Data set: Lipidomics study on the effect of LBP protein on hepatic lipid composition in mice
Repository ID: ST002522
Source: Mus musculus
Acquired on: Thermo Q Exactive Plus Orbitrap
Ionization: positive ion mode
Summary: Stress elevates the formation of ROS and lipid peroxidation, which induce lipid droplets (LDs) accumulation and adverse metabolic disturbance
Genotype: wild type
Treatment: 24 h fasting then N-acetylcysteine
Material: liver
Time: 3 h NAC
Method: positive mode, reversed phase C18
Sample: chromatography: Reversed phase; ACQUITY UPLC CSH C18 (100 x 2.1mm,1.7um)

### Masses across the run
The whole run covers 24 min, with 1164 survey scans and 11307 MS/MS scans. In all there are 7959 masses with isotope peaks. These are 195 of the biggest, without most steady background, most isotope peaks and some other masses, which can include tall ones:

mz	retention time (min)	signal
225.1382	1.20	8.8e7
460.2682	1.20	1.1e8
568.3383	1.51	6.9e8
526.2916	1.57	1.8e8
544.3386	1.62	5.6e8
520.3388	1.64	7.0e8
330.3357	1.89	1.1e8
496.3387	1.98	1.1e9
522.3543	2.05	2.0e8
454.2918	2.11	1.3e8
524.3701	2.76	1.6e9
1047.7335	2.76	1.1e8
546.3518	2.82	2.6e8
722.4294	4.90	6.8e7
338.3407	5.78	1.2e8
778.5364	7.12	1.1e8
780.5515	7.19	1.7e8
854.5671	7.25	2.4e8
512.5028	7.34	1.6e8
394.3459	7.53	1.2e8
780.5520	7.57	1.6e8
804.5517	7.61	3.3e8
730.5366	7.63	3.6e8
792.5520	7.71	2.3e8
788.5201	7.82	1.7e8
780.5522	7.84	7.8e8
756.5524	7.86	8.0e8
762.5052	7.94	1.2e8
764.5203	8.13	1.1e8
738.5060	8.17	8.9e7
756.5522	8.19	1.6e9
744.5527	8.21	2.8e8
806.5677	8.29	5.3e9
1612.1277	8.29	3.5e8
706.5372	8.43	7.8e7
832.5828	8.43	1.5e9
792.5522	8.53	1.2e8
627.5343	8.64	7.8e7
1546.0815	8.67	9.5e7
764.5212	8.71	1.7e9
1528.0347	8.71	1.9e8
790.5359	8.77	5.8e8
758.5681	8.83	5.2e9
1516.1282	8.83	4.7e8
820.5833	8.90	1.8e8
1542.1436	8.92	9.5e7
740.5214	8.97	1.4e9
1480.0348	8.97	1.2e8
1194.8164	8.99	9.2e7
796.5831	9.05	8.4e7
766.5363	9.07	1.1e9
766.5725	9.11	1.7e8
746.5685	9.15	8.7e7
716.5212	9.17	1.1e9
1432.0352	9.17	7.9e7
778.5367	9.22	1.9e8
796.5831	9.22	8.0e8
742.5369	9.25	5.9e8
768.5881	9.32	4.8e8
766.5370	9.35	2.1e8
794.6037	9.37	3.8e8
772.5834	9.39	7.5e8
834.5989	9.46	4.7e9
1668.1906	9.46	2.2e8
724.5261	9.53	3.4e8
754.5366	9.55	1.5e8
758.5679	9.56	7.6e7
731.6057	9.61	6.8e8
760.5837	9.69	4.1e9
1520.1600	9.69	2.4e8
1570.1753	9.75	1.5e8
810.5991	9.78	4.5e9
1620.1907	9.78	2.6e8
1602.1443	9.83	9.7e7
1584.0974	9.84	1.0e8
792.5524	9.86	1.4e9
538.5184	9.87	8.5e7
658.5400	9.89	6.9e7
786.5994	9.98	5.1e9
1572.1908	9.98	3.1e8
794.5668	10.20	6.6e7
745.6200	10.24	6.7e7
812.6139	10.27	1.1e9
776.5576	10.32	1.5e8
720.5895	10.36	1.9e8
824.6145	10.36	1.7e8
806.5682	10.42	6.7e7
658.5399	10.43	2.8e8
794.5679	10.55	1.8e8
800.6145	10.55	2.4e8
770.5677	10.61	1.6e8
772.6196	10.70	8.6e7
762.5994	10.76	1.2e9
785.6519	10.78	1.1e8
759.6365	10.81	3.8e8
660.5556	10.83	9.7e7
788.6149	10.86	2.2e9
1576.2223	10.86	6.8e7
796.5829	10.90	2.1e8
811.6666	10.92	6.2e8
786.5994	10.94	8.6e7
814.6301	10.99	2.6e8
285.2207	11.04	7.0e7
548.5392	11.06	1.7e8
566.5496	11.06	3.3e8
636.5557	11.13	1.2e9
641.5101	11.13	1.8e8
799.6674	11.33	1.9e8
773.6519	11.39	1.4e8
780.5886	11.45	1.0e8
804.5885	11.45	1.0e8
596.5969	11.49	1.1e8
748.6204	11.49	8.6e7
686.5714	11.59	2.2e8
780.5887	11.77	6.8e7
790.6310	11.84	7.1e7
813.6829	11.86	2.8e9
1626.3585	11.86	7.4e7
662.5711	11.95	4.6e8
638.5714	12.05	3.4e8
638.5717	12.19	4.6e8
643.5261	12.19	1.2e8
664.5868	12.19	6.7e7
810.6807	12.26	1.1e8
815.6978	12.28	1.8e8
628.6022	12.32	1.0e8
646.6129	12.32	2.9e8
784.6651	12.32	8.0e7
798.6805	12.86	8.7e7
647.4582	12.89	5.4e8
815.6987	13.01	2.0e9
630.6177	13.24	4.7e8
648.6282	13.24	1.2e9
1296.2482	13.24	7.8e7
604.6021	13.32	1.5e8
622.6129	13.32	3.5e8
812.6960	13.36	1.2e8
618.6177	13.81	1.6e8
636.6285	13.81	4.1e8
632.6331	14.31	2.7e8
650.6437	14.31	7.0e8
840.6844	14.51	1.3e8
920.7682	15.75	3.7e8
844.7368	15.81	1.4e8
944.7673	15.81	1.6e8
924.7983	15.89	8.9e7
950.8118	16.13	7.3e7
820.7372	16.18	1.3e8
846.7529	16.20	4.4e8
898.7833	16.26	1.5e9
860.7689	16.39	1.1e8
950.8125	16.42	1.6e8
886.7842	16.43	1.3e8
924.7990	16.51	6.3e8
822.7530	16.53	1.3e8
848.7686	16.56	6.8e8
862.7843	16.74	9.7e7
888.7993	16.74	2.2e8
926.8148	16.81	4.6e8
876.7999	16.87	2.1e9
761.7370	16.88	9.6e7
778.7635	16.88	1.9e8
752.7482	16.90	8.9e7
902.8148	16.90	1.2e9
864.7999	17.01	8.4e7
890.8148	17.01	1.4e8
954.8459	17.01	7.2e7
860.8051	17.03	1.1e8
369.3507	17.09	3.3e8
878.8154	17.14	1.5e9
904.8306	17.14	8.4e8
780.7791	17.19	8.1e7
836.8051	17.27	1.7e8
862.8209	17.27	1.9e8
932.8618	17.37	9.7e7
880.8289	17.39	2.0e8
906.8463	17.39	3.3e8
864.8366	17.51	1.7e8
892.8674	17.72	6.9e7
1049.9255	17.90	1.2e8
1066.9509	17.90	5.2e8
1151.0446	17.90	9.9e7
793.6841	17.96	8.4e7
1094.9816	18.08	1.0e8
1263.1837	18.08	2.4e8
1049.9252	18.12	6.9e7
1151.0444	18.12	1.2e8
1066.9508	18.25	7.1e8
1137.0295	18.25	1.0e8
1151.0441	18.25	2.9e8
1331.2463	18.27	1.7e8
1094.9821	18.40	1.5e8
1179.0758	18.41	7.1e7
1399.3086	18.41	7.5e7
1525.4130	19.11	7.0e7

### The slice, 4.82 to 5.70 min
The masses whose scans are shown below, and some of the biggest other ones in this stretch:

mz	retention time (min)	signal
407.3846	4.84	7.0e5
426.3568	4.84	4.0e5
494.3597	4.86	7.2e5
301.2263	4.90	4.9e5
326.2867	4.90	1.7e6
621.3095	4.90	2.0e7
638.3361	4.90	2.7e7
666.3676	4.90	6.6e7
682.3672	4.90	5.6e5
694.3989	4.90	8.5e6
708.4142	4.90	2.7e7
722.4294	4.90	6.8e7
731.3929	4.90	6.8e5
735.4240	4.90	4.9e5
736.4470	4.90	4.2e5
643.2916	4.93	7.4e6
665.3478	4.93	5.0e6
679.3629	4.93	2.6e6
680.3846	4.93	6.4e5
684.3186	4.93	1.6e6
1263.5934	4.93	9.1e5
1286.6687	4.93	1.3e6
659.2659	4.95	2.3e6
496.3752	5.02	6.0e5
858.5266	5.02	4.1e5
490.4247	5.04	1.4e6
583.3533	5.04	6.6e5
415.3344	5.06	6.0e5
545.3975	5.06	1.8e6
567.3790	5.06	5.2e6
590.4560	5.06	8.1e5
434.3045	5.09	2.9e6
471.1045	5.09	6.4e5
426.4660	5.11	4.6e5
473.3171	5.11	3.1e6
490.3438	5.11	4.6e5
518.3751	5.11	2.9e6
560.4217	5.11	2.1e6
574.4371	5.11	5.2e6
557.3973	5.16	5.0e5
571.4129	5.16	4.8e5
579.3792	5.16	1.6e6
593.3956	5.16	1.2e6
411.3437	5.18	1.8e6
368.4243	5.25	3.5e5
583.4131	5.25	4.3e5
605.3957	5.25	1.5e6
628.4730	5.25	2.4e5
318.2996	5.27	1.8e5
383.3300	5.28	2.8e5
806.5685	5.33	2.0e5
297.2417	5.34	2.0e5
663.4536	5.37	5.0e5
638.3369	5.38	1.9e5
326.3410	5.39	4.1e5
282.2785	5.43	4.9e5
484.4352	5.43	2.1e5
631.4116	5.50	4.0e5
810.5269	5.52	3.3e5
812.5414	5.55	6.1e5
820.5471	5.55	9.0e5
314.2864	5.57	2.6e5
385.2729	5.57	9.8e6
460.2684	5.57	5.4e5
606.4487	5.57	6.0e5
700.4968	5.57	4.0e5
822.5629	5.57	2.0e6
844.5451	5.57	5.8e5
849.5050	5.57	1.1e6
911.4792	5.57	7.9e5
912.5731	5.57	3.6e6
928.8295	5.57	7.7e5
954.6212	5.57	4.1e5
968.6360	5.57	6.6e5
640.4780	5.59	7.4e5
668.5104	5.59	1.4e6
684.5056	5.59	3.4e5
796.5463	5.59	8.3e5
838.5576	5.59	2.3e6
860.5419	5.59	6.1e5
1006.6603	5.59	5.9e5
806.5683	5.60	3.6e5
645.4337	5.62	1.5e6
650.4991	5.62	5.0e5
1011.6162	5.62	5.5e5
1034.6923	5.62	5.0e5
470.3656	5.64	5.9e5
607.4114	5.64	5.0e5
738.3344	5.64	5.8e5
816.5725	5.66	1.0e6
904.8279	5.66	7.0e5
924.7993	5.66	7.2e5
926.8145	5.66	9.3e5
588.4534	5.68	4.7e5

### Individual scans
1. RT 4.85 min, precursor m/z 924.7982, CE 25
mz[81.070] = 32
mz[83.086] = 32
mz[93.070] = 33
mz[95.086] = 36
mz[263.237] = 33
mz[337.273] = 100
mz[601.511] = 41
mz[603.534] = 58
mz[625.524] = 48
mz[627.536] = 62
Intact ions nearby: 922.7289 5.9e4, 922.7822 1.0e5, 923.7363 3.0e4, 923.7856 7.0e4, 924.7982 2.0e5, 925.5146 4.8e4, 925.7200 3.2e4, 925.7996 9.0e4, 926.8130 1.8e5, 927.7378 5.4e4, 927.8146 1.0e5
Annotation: Composition C59H106NO6+; not identified further. Class: Glycerolipids.
Fragment ions: 81.070 = C6H9+ | 83.086 = C6H11+ | 93.070 = C7H9+ | 95.086 = C7H11+ | 263.237 = C18H31O+ | 337.273 = C21H37O3+ | 603.534 = C39H71O4+ | 627.536 = C41H71O4+

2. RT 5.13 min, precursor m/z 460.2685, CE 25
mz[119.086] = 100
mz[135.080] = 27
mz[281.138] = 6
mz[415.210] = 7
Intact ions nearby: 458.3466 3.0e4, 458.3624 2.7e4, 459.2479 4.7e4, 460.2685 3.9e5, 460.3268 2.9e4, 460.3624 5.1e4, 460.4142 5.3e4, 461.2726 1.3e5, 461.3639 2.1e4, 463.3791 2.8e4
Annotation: Tentative formulas, best first: C26H38NO6+ 0.86. If C26H38NO6+: assigned product ions: 415.210 C24H31O6+, 281.138 C15H21O5+, 135.080 C9H11O+, 119.086 C9H11+. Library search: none.

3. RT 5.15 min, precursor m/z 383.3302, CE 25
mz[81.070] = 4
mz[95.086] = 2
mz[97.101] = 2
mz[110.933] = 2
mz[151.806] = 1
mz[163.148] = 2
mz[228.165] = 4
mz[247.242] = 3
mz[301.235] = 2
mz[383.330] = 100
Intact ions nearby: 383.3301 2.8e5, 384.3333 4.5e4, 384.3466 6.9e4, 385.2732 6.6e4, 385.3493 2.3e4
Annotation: Composition C27H43O+; not identified further. Class: Steroids and steroid derivatives. This scan alone may not settle the call.
Possible structures (probability): 3,5-cholestadien-7-one, CC(C)CCCC(C)C1CCC2C3C(=O)C=C4C=CCCC4(C)C3CCC12C as [M+H]+ (0.43) | CC(C)CCCC(C)C1CCC2C3=CC=C4CC(=O)CCC4(C)C3CCC21C as [M+H]+ (0.13) | 7-Oxocholesterol, CC(C)CCCC(C)C1CCC2C3C(=O)C=C4CC(O)CCC4(C)C3CCC12C as [M+H-H2O]+ (0.06) | CC(C)CCCC(C)C1CCC2C3C(C=O)=C4C=CCCC4(C)C3CCC12C as [M+H]+ (0.04) | other (0.34)
Fragment ions: 81.070 = C6H9+ | 95.086 = C7H11+ | 97.101 = C7H13+ | 163.148 = C12H19+ | 247.242 = C18H31+ | 383.330 = precursor

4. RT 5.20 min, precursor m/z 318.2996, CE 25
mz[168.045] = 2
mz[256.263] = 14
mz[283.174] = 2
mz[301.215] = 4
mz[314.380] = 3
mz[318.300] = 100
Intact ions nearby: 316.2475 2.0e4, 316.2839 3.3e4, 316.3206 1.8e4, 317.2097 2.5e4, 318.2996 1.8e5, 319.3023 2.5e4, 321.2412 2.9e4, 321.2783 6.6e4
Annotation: Composition C18H40NO3+; not identified further.
Fragment ions: 256.263 = C16H34NO+ | 318.300 = precursor

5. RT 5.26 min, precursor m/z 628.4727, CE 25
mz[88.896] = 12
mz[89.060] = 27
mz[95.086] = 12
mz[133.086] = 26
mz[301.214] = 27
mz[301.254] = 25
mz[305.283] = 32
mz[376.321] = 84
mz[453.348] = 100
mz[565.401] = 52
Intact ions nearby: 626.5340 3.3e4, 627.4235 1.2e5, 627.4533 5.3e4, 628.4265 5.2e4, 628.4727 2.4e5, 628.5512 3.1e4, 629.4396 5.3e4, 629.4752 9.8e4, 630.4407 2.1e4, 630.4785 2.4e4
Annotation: Fragments with one fitting formula: 95.086 C7H11+, 89.060 C4H9O2+. No formula scored well. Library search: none.

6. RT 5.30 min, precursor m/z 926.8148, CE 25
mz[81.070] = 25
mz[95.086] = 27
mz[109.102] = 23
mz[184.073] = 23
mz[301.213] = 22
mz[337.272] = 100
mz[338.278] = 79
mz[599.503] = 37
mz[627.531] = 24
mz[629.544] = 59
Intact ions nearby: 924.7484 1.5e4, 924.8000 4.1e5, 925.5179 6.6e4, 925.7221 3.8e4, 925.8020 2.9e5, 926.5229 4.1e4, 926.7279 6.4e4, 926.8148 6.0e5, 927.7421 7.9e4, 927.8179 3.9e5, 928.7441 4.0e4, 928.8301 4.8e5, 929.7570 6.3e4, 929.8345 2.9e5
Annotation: Composition C59H108NO6+; not identified further. This scan alone may not settle the call.

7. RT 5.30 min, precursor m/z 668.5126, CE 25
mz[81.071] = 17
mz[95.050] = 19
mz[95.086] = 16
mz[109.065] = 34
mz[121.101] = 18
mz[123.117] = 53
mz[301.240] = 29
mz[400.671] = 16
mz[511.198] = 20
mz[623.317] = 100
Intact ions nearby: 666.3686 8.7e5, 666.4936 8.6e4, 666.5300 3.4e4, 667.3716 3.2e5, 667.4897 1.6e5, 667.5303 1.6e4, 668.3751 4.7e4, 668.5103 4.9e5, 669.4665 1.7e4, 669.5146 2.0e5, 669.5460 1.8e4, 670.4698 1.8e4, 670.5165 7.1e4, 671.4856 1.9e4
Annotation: Fragments with one fitting formula: 123.117 C9H15+, 121.101 C9H13+, 109.065 C7H9O+, 95.086 C7H11+, 95.050 C6H7O+, 81.071 C6H9+. No formula scored well. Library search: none.

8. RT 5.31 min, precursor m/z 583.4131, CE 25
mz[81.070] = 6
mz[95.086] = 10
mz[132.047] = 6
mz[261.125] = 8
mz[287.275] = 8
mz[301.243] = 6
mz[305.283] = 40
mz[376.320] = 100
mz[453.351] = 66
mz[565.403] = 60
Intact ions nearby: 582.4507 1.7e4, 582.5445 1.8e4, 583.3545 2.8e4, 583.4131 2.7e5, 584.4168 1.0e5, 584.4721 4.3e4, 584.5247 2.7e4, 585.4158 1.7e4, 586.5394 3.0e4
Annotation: Tentative composition C32H59N2O5S+.
Fragment ions: 81.070 = C6H9+ | 95.086 = C7H11+ | 132.047 = C5H10NOS+ | 287.275 = C21H35+ | 305.283 = C21H37O+ | 453.351 = C26H49N2O2S+ | 565.403 = C32H57N2O4S+

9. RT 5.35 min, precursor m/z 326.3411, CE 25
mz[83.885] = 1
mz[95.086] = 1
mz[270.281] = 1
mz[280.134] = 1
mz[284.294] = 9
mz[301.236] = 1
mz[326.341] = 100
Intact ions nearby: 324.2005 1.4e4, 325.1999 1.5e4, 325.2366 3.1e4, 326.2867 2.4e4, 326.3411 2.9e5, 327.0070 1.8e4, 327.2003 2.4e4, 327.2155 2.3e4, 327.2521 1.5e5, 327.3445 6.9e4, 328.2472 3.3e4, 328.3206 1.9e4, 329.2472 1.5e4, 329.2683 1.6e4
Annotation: Composition C21H44NO+; not identified further.
Possible structures for C21H43NO [M+H]+ (probability): N-propan-2-yloctadecanamide, CCCCCCCCCCCCCCCCCC(=O)NC(C)C (0.10) | 16-methyl-N-propan-2-ylheptadecanamide, CC(C)CCCCCCCCCCCCCCC(=O)NC(C)C (0.03) | other (0.87)
Fragment ions: 95.086 = C7H11+ | 270.281 = C17H36NO+ | 284.294 = C18H38NO+ | 326.341 = precursor

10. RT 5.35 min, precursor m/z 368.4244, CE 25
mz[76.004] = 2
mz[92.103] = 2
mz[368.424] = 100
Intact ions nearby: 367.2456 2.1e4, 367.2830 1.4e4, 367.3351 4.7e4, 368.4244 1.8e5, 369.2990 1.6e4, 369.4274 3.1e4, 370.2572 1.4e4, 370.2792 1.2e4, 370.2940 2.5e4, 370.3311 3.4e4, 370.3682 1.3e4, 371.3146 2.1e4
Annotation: Tentative composition C25H54N+. This scan alone may not settle the call.

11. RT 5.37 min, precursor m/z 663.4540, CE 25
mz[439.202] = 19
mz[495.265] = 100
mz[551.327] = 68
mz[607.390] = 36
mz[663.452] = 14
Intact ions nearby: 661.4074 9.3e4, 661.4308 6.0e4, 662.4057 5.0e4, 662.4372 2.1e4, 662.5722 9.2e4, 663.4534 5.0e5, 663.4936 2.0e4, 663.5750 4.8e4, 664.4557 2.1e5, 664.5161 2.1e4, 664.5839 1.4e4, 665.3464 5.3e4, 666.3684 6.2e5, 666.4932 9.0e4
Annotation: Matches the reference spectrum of Tris(2,4-di-tert-butylphenyl)phosphate. Formula C42H63O4P, ion [M+H]+, structure C(C)(C)(C)c1ccc(OP(=O)(Oc2ccc(C(C)(C)C)cc2C(C)(C)C)Oc2ccc(C(C)(C)C)cc2C(C)(C)C)c(C(C)(C)C)c1. No standard was run, so an isomer is possible. Class: Organic acids and derivatives > Organic phosphoric acids and derivatives.
Fragment ions: 495.265 = C30H40O4P+ | 551.327 = C34H48O4P+ | 607.390 = C38H56O4P+ | 663.452 = precursor

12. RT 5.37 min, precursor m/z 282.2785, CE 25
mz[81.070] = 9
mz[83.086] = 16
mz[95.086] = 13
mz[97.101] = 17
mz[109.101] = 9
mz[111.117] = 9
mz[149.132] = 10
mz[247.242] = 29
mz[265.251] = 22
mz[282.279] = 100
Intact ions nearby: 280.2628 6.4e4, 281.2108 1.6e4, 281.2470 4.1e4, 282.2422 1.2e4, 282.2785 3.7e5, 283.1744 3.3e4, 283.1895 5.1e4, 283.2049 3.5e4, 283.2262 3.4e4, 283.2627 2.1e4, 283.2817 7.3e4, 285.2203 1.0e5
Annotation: Ion C18H36NO+, likely [M+H]+ of C18H35NO; structure open. Class: Fatty Acyls.
Fragment ions: 81.070 = C6H9+ | 83.086 = C6H11+ | 95.086 = C7H11+ | 97.101 = C7H13+ | 109.101 = C8H13+ | 111.117 = C8H15+ | 149.132 = C11H17+ | 247.242 = C18H31+ | 282.279 = precursor

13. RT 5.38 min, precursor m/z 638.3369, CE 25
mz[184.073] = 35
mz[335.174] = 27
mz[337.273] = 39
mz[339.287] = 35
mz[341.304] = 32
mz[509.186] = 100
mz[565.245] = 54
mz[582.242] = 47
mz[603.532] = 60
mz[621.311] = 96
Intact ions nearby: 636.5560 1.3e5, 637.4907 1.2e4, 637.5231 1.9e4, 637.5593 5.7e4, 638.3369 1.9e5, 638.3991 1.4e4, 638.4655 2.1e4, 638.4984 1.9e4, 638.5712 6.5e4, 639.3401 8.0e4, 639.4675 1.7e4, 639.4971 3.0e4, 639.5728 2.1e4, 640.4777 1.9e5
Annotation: Tentative composition C33H54NO7P2+. This ion alone may not settle the call.
Fragment ions: 184.073 = C5H15NO4P+ | 335.174 = C12H33O6P2+ | 337.273 = C21H37O3+ | 509.186 = C25H35O7P2+ | 621.311 = C33H51O7P2+

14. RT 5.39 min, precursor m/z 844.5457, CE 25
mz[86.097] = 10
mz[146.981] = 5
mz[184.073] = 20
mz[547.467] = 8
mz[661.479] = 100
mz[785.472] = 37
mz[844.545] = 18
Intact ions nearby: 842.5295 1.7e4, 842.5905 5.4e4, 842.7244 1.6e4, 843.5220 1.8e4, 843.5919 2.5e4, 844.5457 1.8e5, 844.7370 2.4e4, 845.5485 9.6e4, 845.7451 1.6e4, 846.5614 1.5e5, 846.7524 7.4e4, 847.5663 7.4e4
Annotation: Likely the lipid PC 38:6;O (C46H80NO9P, [M+Na]+).
Fragment ions: 86.097 = C5H12N+ | 146.981 = C2H5NaO4P+ | 785.472 = C43H71NaO9P+ | 844.545 = precursor

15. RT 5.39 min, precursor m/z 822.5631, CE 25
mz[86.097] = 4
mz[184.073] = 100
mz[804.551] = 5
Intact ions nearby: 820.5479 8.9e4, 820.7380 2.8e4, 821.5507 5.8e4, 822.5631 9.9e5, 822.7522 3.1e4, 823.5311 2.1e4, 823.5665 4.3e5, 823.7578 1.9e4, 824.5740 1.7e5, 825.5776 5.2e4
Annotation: Appears at about the same time as scan 14, and together they fit one molecule, C46H80NO9P, as [M+Na]+ there and [M+H]+ here. Likely the lipid PC 38:6;O (C46H80NO9P, [M+H]+).
Fragment ions: 86.097 = C5H12N+ | 184.073 = C5H15NO4P+

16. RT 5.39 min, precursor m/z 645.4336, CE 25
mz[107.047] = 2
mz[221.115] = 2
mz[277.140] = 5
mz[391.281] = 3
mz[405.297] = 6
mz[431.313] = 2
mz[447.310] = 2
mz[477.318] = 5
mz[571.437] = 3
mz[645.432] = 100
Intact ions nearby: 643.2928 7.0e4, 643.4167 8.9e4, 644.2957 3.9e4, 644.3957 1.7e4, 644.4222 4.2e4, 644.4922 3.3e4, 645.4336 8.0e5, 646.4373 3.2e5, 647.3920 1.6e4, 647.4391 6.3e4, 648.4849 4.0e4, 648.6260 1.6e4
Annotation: Ion C36H62NaO8+, likely [M+Na]+ of C36H62O8; structure open. This ion alone may not settle the call.
Fragment ions: 107.047 = C5H8NaO+ | 221.115 = C11H18NaO3+ | 277.140 = C14H22NaO4+ | 405.297 = C23H42NaO4+ | 431.313 = C25H44NaO4+ | 477.318 = C26H46NaO6+ | 645.432 = precursor

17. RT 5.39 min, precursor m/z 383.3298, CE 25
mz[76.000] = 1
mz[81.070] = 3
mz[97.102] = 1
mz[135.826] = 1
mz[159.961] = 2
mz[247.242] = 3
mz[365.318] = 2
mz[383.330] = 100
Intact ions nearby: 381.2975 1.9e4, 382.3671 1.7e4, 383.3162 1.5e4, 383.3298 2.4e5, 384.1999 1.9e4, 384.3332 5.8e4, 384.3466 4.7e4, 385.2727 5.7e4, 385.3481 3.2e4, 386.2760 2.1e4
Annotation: Tentative composition C27H43O+. Class: Steroids and steroid derivatives.
Possible structures (probability): 3,5-cholestadien-7-one, CC(C)CCCC(C)C1CCC2C3C(=O)C=C4C=CCCC4(C)C3CCC12C as [M+H]+ (0.16) | CC(C)CCCC(C)C1CCC2C3=CC=C4CC(O)CCC4(C)C3=CCC21C as [M+H]+ (0.10) | 7-Oxocholesterol, CC(C)CCCC(C)C1CCC2C3C(=O)C=C4CC(O)CCC4(C)C3CCC12C as [M+H-H2O]+ (0.08) | other (0.66)
Fragment ions: 81.070 = C6H9+ | 97.102 = C7H13+ | 247.242 = C18H31+ | 383.330 = precursor

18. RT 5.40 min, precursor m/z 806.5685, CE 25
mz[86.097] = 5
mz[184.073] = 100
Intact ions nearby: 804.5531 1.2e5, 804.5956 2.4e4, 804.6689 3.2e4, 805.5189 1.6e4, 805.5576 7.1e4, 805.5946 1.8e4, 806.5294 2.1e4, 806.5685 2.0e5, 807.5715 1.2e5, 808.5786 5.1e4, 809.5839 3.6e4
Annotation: [M+H]+ of PC 38:6, C46H80NO8P (rule-based lipid annotation).
Fragment ions: 86.097 = C5H12N+ | 184.073 = C5H15NO4P+

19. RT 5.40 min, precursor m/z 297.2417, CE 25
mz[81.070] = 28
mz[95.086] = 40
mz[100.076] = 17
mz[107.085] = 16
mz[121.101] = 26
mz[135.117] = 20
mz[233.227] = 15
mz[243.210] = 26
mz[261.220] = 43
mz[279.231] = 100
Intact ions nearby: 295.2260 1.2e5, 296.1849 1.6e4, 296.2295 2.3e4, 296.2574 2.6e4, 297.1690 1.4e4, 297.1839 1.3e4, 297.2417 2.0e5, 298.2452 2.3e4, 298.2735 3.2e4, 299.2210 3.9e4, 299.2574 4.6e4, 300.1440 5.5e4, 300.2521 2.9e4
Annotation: Composition C18H33O3+; not identified further.
Fragment ions: 81.070 = C6H9+ | 95.086 = C7H11+ | 107.085 = C8H11+ | 121.101 = C9H13+ | 135.117 = C10H15+ | 233.227 = C17H29+ | 243.210 = C18H27+ | 279.231 = C18H31O2+

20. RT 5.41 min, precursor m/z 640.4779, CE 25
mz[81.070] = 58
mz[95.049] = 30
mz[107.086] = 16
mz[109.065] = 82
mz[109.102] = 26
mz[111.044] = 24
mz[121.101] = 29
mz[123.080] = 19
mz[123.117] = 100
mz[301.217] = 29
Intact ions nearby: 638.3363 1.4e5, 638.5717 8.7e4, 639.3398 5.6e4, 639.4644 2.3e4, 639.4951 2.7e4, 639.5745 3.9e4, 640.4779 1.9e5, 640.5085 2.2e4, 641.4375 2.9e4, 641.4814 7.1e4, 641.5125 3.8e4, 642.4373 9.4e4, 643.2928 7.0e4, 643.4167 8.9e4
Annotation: Elutes with scan 16, and the two masses fit one molecule, C36H62O8, as [M+Na]+ there and [M+NH4]+ here. So this ion is probably C36H66NO8+.
Fragment ions: 81.070 = C6H9+ | 95.049 = C6H7O+ | 107.086 = C8H11+ | 109.065 = C7H9O+ | 109.102 = C8H13+ | 111.044 = C6H7O2+ | 121.101 = C9H13+ | 123.080 = C8H11O+ | 123.117 = C9H15+ | 301.217 = C20H29O2+

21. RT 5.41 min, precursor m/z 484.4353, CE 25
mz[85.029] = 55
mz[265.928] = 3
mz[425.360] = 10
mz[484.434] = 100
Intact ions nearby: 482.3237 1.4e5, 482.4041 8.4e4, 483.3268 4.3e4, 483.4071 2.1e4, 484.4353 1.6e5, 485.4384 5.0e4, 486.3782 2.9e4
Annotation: Composition C29H58NO4+; not identified further. Class: Fatty Acyls.
Fragment ions: 85.029 = C4H5O2+ | 484.434 = precursor

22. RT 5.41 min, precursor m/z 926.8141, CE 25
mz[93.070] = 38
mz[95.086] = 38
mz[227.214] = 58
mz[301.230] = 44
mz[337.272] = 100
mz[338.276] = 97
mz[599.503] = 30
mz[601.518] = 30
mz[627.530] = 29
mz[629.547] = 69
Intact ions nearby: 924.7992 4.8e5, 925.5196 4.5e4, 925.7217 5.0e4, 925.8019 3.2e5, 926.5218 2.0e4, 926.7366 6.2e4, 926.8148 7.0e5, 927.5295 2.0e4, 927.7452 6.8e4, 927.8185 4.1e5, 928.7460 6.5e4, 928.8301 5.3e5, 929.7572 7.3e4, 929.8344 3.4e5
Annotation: Lipid: TG 56:5 (C59H104O6, [M+NH4]+). Only the total of carbons and double bonds is known.
Fragment ions: 93.070 = C7H9+ | 95.086 = C7H11+ | 599.503 = C39H67O4+ | 601.518 = C39H69O4+

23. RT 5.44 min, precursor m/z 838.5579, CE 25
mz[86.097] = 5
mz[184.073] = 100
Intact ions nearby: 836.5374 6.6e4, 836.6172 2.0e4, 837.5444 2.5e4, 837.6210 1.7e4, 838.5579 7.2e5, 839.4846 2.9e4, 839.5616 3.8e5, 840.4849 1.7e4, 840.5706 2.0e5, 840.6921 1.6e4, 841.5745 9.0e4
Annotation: Composition C46H81NO10P+; not identified further. Class: Glycerophospholipids.
Fragment ions: 86.097 = C5H12N+ | 184.073 = C5H15NO4P+

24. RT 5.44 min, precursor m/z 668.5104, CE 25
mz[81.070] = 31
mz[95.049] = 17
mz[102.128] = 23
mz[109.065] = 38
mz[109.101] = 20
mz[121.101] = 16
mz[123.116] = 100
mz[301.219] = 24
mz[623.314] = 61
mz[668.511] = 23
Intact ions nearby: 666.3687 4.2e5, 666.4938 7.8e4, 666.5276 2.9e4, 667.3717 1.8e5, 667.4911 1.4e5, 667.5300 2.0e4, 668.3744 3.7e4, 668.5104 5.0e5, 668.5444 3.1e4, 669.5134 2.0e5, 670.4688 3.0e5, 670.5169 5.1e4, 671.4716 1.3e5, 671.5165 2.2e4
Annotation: Fragments with one fitting formula: 123.116 C9H15+, 121.101 C9H13+, 109.101 C8H13+, 109.065 C7H9O+, 102.128 C6H16N+, 95.049 C6H7O+, 81.070 C6H9+. No formula scored well. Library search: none.

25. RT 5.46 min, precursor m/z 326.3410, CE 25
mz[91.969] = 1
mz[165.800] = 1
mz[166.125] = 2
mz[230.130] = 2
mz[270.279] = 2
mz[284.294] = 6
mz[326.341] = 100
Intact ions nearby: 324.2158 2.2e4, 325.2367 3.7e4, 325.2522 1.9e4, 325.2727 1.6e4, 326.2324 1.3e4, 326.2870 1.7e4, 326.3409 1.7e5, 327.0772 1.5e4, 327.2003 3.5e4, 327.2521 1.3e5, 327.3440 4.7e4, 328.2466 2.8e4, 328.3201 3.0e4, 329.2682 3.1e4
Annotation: Tentative composition C21H44NO+.
Possible structures for C21H43NO [M+H]+ (probability): N-propan-2-yloctadecanamide, CCCCCCCCCCCCCCCCCC(=O)NC(C)C (0.14) | 16-methyl-N-propan-2-ylheptadecanamide, CC(C)CCCCCCCCCCCCCCC(=O)NC(C)C (0.04) | other (0.82)
Fragment ions: 270.279 = C17H36NO+ | 284.294 = C18H38NO+ | 326.341 = precursor

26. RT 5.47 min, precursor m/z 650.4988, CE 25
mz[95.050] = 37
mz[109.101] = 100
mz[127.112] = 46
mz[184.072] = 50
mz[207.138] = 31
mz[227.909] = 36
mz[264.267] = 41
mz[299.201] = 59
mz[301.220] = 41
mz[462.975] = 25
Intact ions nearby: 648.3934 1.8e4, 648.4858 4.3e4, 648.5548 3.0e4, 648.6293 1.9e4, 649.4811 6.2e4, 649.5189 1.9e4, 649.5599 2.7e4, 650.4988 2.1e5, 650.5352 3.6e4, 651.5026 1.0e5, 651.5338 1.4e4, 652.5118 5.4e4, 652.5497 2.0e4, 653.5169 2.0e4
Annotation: Fragments with one fitting formula: 127.112 C8H15O+, 109.101 C8H13+, 95.050 C6H7O+. No formula scored well. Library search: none.

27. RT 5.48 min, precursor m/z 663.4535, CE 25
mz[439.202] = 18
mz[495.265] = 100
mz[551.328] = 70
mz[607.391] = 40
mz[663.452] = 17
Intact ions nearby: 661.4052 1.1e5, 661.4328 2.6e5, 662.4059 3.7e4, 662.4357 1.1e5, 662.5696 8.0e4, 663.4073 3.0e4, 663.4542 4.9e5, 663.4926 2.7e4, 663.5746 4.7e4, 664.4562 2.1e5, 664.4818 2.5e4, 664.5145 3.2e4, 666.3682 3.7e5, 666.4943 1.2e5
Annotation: Neutral formula C42H63O4P ([M+H]+); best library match Tris(2,4-di-tert-butylphenyl)phosphate, SMILES CC(C)(C)c1ccc(OP(=O)(Oc2ccc(C(C)(C)C)cc2C(C)(C)C)Oc2ccc(C(C)(C)C)cc2C(C)(C)C)c(C(C)(C)C)c1. (Organic acids and derivatives > Organic phosphoric acids and derivatives).
Fragment ions: 439.202 = C26H32O4P+ | 495.265 = C30H40O4P+ | 551.328 = C34H48O4P+ | 607.391 = C38H56O4P+ | 663.452 = precursor

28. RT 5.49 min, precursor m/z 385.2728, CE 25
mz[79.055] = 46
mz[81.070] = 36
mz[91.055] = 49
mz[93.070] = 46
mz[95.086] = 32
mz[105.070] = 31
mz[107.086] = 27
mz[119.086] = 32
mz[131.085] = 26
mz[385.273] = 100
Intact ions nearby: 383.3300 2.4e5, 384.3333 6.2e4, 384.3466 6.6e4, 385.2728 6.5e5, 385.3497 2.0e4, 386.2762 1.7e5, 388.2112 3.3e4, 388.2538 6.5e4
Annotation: Composition C25H37O3+; not identified further.
Fragment ions: 79.055 = C6H7+ | 81.070 = C6H9+ | 91.055 = C7H7+ | 93.070 = C7H9+ | 95.086 = C7H11+ | 105.070 = C8H9+ | 107.086 = C8H11+ | 119.086 = C9H11+ | 131.085 = C10H11+ | 385.273 = precursor

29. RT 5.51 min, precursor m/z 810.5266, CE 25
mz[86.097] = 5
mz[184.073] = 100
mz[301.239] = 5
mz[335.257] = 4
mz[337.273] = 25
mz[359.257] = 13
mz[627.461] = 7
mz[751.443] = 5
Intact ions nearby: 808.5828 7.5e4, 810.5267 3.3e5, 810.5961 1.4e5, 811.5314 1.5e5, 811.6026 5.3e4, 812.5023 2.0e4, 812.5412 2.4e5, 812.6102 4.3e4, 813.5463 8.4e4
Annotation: Ion C44H77NO10P+, likely [M+H]+ of C44H76NO10P; structure open. Class: Glycerophospholipids.
Fragment ions: 86.097 = C5H12N+ | 184.073 = C5H15NO4P+ | 301.239 = C17H33O4+ | 337.273 = C21H37O3+

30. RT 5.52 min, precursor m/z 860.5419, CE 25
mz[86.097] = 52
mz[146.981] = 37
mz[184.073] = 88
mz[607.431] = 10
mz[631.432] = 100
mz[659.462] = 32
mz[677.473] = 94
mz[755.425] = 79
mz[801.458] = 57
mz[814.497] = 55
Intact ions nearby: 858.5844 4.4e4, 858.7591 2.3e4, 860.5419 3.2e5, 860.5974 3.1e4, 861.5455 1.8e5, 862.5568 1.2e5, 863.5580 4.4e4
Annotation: Composition C46H80NNaO10P+; not identified further. Class: Glycerophospholipids. This ion alone may not settle the call.
Fragment ions: 86.097 = C5H12N+ | 146.981 = C2H5NaO4P+ | 607.431 = C30H65NaO8P+ | 814.497 = C44H74NNaO9P+

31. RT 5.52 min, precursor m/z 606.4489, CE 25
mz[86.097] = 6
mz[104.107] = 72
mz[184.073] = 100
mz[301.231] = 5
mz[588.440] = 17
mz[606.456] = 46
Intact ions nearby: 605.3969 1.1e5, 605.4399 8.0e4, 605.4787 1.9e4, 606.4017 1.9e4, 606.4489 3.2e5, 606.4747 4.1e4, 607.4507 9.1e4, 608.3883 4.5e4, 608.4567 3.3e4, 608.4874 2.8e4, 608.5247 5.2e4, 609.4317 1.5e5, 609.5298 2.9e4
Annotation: lysophosphatidylcholine; LPC 24:1; C32H64NO7P; [M+H]+. The chain is known only by its carbons and double bonds.
Fragment ions: 86.097 = C5H12N+ | 104.107 = C5H14NO+ | 184.073 = C5H15NO4P+ | 588.440 = C32H63NO6P+ | 606.456 = precursor

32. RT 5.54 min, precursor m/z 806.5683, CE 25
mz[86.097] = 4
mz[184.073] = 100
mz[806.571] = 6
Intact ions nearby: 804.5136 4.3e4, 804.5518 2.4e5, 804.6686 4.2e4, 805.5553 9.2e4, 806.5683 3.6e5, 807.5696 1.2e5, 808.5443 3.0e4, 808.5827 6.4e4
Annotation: PC 38:6, C46H80NO8P, [M+H]+; phosphatidylcholine by its class-specific fragments. Only the total of carbons and double bonds is known.
Fragment ions: 86.097 = C5H12N+ | 184.073 = C5H15NO4P+ | 806.571 = precursor

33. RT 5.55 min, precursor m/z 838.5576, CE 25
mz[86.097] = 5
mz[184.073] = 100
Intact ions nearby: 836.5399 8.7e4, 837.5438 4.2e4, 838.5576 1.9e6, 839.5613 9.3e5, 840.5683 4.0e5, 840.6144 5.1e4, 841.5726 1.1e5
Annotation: Composition C46H81NO10P+; not identified further. Class: Glycerophospholipids.
Fragment ions: 86.097 = C5H12N+ | 184.073 = C5H15NO4P+

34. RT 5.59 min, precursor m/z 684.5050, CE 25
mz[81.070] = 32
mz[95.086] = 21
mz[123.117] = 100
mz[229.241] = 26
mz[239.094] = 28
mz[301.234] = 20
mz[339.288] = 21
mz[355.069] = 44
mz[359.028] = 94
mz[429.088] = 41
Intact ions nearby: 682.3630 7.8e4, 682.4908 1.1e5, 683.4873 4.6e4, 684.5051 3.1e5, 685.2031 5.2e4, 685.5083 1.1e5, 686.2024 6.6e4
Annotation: Fragments with one fitting formula: 123.117 C9H15+, 95.086 C7H11+, 81.070 C6H9+. No formula scored well. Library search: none.

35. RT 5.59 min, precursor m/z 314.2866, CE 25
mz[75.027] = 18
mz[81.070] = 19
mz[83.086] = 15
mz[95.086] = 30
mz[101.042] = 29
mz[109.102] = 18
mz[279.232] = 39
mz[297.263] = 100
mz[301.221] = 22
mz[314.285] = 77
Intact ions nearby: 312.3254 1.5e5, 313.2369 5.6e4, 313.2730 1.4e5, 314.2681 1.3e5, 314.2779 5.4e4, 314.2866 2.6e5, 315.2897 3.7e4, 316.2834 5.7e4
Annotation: Fragments with one fitting formula: 109.102 C8H13+, 95.086 C7H11+, 83.086 C6H11+, 81.070 C6H9+. No formula scored well. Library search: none.

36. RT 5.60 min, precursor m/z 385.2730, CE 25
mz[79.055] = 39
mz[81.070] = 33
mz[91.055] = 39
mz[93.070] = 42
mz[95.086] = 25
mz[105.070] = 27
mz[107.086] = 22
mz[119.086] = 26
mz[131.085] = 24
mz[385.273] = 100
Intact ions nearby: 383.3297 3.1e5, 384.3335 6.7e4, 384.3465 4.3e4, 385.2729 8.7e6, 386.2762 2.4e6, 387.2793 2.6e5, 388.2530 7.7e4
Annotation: Composition C25H37O3+; not identified further.
Fragment ions: 79.055 = C6H7+ | 81.070 = C6H9+ | 91.055 = C7H7+ | 93.070 = C7H9+ | 95.086 = C7H11+ | 105.070 = C8H9+ | 107.086 = C8H11+ | 119.086 = C9H11+ | 131.085 = C10H11+ | 385.273 = precursor

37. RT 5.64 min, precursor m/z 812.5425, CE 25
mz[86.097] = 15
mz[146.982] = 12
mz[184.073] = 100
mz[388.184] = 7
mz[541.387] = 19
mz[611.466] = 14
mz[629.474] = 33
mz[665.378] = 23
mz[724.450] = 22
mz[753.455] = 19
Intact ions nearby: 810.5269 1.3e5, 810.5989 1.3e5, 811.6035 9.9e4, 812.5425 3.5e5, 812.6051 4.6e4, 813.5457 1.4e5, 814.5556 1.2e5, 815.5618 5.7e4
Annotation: Tentative composition C42H80NNaO10P+. Class: Glycerophospholipids. This ion alone may not settle the call.
Fragment ions: 86.097 = C5H12N+ | 146.982 = C2H5NaO4P+ | 724.450 = C37H68NNaO9P+

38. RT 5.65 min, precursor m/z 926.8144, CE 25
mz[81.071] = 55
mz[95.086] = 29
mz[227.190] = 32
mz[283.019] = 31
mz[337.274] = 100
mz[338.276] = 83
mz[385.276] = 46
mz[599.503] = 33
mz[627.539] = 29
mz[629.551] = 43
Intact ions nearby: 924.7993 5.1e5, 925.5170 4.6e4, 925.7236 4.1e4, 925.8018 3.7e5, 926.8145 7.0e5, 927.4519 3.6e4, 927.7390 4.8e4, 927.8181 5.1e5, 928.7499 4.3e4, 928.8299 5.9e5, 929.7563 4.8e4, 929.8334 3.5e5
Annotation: triacylglycerol; TG 56:5; C59H104O6; [M+NH4]+.
Fragment ions: 81.071 = C6H9+ | 95.086 = C7H11+ | 337.274 = C21H37O3+ | 385.276 = C25H37O3+ | 599.503 = C39H67O4+ | 629.551 = C41H73O4+

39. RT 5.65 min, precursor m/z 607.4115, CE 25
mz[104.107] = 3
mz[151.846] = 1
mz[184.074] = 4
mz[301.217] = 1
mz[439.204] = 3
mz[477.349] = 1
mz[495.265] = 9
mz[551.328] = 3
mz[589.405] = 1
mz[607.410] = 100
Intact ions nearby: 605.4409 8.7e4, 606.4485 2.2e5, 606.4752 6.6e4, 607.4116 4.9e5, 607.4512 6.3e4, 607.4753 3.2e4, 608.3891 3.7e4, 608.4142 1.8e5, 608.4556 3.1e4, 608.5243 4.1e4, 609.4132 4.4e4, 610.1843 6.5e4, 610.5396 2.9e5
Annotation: Losses from the precursor: H2O to 589.405. Fragments with one fitting formula: 104.107 C5H14NO+. No formula scored well. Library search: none.

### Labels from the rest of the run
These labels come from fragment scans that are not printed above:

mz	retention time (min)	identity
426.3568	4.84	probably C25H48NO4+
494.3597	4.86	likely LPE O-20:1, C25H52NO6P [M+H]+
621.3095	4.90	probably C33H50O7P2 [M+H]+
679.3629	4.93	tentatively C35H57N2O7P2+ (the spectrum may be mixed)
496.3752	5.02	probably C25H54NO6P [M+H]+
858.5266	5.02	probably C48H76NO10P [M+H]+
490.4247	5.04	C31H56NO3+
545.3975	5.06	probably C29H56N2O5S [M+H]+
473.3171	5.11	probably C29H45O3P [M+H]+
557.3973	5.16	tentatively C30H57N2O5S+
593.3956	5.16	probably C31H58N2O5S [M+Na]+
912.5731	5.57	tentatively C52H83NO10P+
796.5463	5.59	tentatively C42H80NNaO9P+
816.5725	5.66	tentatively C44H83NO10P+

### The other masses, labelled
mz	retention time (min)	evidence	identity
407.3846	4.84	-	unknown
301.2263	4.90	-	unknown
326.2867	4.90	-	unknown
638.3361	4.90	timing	probably [M+NH4]+ of the molecule that gives 621.3095 (C33H50O7P2)
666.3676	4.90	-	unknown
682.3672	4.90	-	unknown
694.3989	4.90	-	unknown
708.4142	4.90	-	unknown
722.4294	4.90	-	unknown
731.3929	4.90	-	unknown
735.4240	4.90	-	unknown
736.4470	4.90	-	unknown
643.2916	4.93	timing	probably [M+Na]+ of the molecule that gives 621.3095 (C33H50O7P2)
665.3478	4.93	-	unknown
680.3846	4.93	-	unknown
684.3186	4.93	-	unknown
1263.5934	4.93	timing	probably [2M+Na]+ of the molecule that gives 621.3095 (C33H50O7P2)
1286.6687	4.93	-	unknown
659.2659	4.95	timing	probably [M+K]+ of the molecule that gives 621.3095 (C33H50O7P2)
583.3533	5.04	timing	probably [M+K]+ of the molecule that gives 545.3975 (C29H56N2O5S)
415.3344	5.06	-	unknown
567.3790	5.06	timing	probably [M+Na]+ of the molecule that gives 545.3975 (C29H56N2O5S)
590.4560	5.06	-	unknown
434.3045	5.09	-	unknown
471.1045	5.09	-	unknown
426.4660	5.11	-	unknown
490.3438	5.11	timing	probably [M+NH4]+ of the molecule that gives 473.3171 (C29H45O3P)
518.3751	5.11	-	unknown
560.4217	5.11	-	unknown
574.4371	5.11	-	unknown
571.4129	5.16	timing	probably [M+H]+ of the molecule that gives 593.3956 (C31H58N2O5S)
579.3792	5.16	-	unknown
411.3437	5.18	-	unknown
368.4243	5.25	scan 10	tentatively C25H54N+
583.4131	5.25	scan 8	tentatively C32H59N2O5S+
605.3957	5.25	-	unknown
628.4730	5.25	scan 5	unknown
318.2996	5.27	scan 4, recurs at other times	C18H40NO3+ (perhaps background, or a peak's tail)
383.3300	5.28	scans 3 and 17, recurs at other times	probably C27H43O+ (perhaps background, or a peak's tail)
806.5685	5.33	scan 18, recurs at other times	PC 38:6, C46H80NO8P [M+H]+ (perhaps background, or a peak's tail)
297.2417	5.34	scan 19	C18H33O3+
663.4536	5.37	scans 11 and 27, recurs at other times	putatively Tris(2,4-di-tert-butylphenyl)phosphate, C42H63O4P [M+H]+, usually a lab contaminant (perhaps background, or a peak's tail)
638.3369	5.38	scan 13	tentatively C33H54NO7P2+
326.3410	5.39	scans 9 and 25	C21H44NO+
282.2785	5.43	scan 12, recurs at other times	probably C18H35NO [M+H]+ (perhaps background, or a peak's tail)
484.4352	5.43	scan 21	C29H58NO4+
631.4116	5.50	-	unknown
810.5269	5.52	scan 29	probably C44H76NO10P [M+H]+
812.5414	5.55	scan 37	tentatively C42H80NNaO10P+
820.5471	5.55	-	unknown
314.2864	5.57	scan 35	unknown
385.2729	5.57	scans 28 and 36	C25H37O3+
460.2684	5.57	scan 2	unknown
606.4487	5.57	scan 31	LPC 24:1, C32H64NO7P [M+H]+
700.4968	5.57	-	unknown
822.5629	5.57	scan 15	likely PC 38:6;O, C46H80NO9P [M+H]+
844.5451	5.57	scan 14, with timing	probably [M+Na]+ of the molecule that gives 822.5629 (likely PC 38:6;O)
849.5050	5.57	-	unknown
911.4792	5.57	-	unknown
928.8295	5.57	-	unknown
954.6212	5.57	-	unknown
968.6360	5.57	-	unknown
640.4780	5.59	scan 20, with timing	probably [M+NH4]+ of the molecule that gives 645.4337 (C36H62O8)
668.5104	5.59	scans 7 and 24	unknown
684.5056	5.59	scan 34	unknown
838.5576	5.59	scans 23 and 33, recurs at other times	C46H81NO10P+ (perhaps background, or a peak's tail)
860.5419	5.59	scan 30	probably C46H80NNaO10P+
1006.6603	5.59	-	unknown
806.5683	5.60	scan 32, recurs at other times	PC 38:6, C46H80NO8P [M+H]+ (perhaps background, or a peak's tail)
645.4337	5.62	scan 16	probably C36H62O8 [M+Na]+
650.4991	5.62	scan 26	unknown
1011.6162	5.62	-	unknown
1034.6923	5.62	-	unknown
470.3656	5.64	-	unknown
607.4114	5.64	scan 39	unknown
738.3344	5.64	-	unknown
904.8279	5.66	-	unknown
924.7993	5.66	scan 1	C59H106NO6+
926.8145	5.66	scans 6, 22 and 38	TG 56:5, C59H104O6 [M+NH4]+
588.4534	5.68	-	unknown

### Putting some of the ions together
- At 4.90 min, 5 masses probably come from one molecule, C33H50O7P2: 621.3095 [M+H]+, 643.2916 [M+Na]+, 638.3361 [M+NH4]+, 659.2659 [M+K]+ and 1263.5934 [2M+Na]+.
- At 5.06 min, 3 masses probably come from one molecule, C29H56N2O5S: 545.3975 [M+H]+, 567.3790 [M+Na]+ and 583.3533 [M+K]+.
- At 5.11 min, 2 masses probably come from one molecule, C29H45O3P: 473.3171 [M+H]+ and 490.3438 [M+NH4]+.
- At 5.16 min, 2 masses probably come from one molecule, C31H58N2O5S: 593.3956 [M+Na]+ and 571.4129 [M+H]+.
- At 5.57 min, 2 masses probably come from one molecule, likely PC 38:6;O (C46H80NO9P): 822.5629 [M+H]+ and 844.5451 [M+Na]+.
- At 5.62 min, 2 masses probably come from one molecule, C36H62O8: 645.4337 [M+Na]+ and 640.4780 [M+NH4]+.